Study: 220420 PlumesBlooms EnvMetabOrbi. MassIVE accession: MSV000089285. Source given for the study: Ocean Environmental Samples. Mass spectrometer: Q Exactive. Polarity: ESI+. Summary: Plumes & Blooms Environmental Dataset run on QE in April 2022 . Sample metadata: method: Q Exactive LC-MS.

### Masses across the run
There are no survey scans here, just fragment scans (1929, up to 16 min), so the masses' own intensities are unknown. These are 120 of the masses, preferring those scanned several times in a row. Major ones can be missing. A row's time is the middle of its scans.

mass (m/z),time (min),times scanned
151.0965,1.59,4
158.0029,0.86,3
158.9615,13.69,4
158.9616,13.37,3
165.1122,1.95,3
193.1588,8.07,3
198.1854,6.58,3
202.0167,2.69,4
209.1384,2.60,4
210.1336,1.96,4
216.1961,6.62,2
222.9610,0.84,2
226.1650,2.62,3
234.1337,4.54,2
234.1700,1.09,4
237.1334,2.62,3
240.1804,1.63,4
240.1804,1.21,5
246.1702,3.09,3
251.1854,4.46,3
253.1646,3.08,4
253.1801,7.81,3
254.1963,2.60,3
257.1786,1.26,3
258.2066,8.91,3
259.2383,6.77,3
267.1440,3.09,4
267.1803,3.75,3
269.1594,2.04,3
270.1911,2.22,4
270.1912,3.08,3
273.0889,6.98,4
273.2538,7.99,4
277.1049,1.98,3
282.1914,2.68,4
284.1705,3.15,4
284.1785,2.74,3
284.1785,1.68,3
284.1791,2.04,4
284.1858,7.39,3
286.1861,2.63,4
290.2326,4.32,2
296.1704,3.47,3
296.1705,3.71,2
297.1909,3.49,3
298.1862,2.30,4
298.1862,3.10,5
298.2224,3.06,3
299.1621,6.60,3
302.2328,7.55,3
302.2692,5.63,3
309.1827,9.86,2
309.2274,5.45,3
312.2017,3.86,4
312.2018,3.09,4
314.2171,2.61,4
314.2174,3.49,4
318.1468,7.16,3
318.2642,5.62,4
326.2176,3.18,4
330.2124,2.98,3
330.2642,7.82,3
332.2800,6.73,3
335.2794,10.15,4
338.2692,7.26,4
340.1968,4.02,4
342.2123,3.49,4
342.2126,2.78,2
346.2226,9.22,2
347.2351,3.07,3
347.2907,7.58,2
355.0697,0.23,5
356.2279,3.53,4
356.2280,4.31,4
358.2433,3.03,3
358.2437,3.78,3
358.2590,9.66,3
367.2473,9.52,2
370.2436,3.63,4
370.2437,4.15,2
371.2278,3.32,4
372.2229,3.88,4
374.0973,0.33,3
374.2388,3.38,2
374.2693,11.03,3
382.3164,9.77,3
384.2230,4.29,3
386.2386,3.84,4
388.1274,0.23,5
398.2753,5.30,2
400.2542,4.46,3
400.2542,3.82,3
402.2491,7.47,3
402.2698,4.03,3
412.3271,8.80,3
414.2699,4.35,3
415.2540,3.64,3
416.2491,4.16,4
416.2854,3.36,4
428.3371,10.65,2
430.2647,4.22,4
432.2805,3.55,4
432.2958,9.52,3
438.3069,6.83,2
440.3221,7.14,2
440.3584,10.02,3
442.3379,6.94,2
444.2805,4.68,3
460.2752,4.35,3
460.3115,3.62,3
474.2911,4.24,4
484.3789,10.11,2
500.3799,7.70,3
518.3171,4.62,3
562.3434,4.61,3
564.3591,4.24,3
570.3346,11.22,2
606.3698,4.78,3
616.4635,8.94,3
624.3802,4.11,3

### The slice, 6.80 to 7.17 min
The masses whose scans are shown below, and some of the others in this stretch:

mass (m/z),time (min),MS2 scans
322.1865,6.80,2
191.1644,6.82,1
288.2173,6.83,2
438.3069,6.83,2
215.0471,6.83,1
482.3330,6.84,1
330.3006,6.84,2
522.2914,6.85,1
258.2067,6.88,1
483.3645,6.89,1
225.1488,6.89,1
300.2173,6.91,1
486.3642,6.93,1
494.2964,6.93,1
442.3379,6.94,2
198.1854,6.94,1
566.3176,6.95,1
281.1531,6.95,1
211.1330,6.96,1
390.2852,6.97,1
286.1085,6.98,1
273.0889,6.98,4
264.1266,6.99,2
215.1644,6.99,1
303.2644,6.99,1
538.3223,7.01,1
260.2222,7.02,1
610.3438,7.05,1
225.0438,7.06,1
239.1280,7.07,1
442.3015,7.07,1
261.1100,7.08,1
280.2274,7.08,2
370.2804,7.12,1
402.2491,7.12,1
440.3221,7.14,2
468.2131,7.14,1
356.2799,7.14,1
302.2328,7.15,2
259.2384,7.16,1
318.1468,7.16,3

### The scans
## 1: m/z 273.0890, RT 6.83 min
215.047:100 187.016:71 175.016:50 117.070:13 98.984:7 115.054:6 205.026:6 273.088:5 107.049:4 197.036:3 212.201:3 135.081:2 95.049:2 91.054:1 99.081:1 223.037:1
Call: Tentative composition C12H18O5P+.

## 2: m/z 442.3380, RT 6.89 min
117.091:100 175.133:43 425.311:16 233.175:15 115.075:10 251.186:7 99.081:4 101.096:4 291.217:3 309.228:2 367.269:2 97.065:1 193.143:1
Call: Mass differences fit NH3 to 425.311. Likely PPG (7), CC(O)COC(C)COC(C)COC(C)COC(C)COC(C)COC(C)CO (C21H44O8, [M+NH4]+).
Chance of each structure for C21H44O8 [M+NH4]+: PPG (7), CC(O)COC(C)COC(C)COC(C)COC(C)COC(C)COC(C)CO (0.76); CC(O)COCC(C)OCC(C)OCC(C)OCC(C)OCC(C)OCC(C)O (0.04); other (0.20)

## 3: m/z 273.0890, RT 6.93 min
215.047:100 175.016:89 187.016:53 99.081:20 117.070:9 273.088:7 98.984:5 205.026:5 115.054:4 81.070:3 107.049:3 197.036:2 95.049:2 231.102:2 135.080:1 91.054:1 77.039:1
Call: Tentative composition C12H18O5P+.

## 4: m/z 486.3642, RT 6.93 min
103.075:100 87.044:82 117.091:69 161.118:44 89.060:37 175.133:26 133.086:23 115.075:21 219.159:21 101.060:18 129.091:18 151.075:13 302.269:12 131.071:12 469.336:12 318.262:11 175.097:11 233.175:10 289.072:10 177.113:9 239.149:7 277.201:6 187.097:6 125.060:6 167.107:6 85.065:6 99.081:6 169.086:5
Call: C23H52NO9+; most likely C23H48O9 as [M+NH4]+. No structure assigned.

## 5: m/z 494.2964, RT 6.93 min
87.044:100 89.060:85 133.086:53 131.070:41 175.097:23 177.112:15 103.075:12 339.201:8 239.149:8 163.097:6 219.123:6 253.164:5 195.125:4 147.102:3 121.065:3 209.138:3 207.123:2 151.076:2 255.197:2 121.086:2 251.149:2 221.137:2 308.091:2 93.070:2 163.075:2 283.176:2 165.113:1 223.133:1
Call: Tentative composition C23H44NO10+.

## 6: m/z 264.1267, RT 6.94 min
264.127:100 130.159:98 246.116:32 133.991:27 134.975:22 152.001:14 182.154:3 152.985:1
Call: Tentative composition C11H22NO4S+.

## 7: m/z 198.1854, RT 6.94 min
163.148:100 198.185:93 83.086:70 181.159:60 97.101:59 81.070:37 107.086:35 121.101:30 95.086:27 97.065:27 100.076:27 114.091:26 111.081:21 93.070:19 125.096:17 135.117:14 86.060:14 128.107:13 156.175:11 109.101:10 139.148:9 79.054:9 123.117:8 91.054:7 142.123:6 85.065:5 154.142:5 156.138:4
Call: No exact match. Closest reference: 3-hydroxylauric acid, CCCCCCCCCC(O)CC(=O)O ([M+H-H2O]+ 199.1693), shifted by -0.9840 (+HN -O). That gives C12H24NO+. Likely change: O replaced by NH (such as acid to amide).

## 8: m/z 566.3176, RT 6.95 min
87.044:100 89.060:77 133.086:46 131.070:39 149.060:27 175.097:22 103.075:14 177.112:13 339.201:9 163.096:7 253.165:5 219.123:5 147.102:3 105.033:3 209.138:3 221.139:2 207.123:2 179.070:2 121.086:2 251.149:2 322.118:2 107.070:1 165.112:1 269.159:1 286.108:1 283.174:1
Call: Tentative composition C26H48NO12+.

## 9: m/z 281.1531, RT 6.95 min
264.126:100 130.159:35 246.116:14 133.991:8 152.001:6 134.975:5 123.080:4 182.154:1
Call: Mass differences fit NH3 to 264.126, H2O + NH3 to 246.116. Tentative composition C11H25N2O4S+.

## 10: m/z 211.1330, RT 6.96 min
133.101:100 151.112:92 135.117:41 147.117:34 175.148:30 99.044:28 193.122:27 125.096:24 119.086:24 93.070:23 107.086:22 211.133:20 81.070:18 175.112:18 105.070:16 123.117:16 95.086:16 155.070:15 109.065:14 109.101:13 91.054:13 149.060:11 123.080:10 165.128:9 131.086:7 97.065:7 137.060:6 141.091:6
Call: Level 3: C12H18O3 | [M+H]+ | Jasmonic acid or isomer | CCC=CCC1C(=O)CCC1CC(=O)O

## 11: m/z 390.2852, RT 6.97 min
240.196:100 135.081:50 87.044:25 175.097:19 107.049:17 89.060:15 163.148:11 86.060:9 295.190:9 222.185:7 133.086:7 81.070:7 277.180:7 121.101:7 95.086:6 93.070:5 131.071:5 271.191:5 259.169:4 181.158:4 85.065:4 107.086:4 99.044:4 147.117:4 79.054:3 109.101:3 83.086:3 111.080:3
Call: Tentative composition C20H40NO6+.

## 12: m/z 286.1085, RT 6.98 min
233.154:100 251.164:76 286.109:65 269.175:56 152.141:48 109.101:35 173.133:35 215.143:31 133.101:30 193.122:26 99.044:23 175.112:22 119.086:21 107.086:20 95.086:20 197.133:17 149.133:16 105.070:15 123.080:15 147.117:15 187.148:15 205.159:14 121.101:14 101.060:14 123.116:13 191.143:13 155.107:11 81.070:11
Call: Tentative composition C11H21NNaO4S+. Another ion of the same compound would help confirm this.

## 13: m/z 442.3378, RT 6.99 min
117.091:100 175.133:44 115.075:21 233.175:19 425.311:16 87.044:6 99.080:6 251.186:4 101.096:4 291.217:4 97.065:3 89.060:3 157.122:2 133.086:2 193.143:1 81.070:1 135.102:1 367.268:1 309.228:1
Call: Mass differences fit NH3 to 425.311. Likely PPG (7), CC(O)COC(C)COC(C)COC(C)COC(C)COC(C)COC(C)CO (C21H44O8, [M+NH4]+).
Chance of each structure for C21H44O8 [M+NH4]+: PPG (7), CC(O)COC(C)COC(C)COC(C)COC(C)COC(C)COC(C)CO (0.76); CC(O)COCC(C)OCC(C)OCC(C)OCC(C)OCC(C)OCC(C)O (0.04); other (0.20)

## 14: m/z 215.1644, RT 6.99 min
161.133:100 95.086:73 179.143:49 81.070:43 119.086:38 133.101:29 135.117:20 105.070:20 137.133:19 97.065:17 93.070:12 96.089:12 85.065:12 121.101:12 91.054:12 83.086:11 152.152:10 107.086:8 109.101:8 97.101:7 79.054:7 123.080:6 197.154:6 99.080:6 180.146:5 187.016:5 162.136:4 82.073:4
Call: Composition C12H23O3+; not identified further.

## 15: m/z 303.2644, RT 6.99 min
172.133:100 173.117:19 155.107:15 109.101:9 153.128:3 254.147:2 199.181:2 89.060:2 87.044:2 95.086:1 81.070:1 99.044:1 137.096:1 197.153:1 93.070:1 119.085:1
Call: Low-mass fragments fit 173.117 C9H17O3+, 172.133 C9H18NO2+, 109.101 C8H13+. Tentative formulas, best first: C16H35N2O3+, score 0.87. The first would be C16H34N2O3 as [M+H]+.

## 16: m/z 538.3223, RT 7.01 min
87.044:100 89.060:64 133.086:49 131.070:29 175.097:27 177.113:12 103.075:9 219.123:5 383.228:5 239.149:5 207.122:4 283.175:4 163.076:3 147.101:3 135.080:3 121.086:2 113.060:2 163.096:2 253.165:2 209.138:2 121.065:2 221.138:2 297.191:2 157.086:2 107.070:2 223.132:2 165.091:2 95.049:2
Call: Tentative composition C25H48NO11+.

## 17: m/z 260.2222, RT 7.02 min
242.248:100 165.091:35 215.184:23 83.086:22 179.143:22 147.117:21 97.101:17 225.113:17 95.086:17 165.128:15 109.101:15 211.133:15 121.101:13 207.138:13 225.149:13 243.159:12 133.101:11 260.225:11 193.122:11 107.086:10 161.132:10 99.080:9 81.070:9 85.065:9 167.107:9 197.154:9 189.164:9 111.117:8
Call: Tentative composition C14H30NO3+. The call may need more than this one scan.

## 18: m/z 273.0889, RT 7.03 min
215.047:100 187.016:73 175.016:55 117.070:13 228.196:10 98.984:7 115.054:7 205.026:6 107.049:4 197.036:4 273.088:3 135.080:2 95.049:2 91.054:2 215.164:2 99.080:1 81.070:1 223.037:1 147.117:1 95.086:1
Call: Tentative composition C12H18O5P+.

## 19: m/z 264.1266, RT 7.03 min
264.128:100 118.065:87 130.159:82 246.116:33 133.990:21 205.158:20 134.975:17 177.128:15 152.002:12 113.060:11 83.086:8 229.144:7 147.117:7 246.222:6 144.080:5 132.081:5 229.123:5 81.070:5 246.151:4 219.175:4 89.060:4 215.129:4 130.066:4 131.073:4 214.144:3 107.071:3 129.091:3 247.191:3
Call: Mass differences fit H2O to 246.116. C11H22NO4S+; most likely C11H21NO4S as [M+H]+. No structure assigned. This scan alone may not settle the call.

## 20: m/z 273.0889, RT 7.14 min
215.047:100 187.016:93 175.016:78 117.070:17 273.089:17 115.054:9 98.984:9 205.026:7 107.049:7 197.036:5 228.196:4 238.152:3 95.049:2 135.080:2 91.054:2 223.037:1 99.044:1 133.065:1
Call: Tentative composition C12H18O5P+.

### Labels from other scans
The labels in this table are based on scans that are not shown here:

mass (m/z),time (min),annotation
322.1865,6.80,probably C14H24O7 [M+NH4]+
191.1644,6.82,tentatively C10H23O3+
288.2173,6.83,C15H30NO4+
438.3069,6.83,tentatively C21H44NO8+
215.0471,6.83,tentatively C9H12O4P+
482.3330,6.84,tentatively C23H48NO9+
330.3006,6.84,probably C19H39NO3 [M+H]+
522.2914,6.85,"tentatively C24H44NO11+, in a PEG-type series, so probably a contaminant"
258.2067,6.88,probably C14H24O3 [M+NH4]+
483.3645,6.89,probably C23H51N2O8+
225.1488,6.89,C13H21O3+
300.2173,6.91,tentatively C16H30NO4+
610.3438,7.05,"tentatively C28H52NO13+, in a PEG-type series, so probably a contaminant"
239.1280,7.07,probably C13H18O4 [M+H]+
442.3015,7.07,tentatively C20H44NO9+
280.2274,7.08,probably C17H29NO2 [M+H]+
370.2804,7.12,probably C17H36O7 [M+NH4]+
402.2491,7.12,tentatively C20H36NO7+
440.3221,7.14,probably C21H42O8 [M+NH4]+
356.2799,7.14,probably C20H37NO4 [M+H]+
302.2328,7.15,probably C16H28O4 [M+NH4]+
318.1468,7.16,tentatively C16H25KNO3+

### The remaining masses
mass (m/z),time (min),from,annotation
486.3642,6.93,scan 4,probably C23H48O9 [M+NH4]+
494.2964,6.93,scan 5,"tentatively C23H44NO10+, in a PEG-type series, so probably a contaminant"
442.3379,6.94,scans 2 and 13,"likely PPG (7), C21H44O8 [M+NH4]+, usually a lab contaminant"
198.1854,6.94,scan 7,C12H24NO+
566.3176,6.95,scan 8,"tentatively C26H48NO12+, in a PEG-type series, so probably a contaminant"
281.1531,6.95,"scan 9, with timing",probably [M+NH4]+ of the molecule that gives 264.1266 (C11H21NO4S)
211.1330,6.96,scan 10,"tentatively Jasmonic acid or an isomer, C12H18O3 [M+H]+"
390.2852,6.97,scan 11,tentatively C20H40NO6+
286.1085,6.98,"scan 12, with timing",probably [M+Na]+ of the molecule that gives 264.1266 (C11H21NO4S)
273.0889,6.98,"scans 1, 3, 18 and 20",tentatively C12H18O5P+
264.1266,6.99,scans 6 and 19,probably C11H21NO4S [M+H]+
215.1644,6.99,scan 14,C12H23O3+
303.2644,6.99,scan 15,not assigned
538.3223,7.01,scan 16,"tentatively C25H48NO11+, in a PEG-type series, so probably a contaminant"
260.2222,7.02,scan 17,tentatively C14H30NO3+
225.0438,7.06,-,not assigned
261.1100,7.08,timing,probably [M+Na]+ of the molecule that gives 239.1280 (C13H18O4)
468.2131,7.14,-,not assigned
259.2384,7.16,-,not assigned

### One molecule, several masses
- At 6.99 min, 3 masses probably come from one molecule, C11H21NO4S: 264.1266 [M+H]+, 286.1085 [M+Na]+ and 281.1531 [M+NH4]+.
- At 7.07 min, 2 masses probably come from one molecule, C13H18O4: 239.1280 [M+H]+ and 261.1100 [M+Na]+.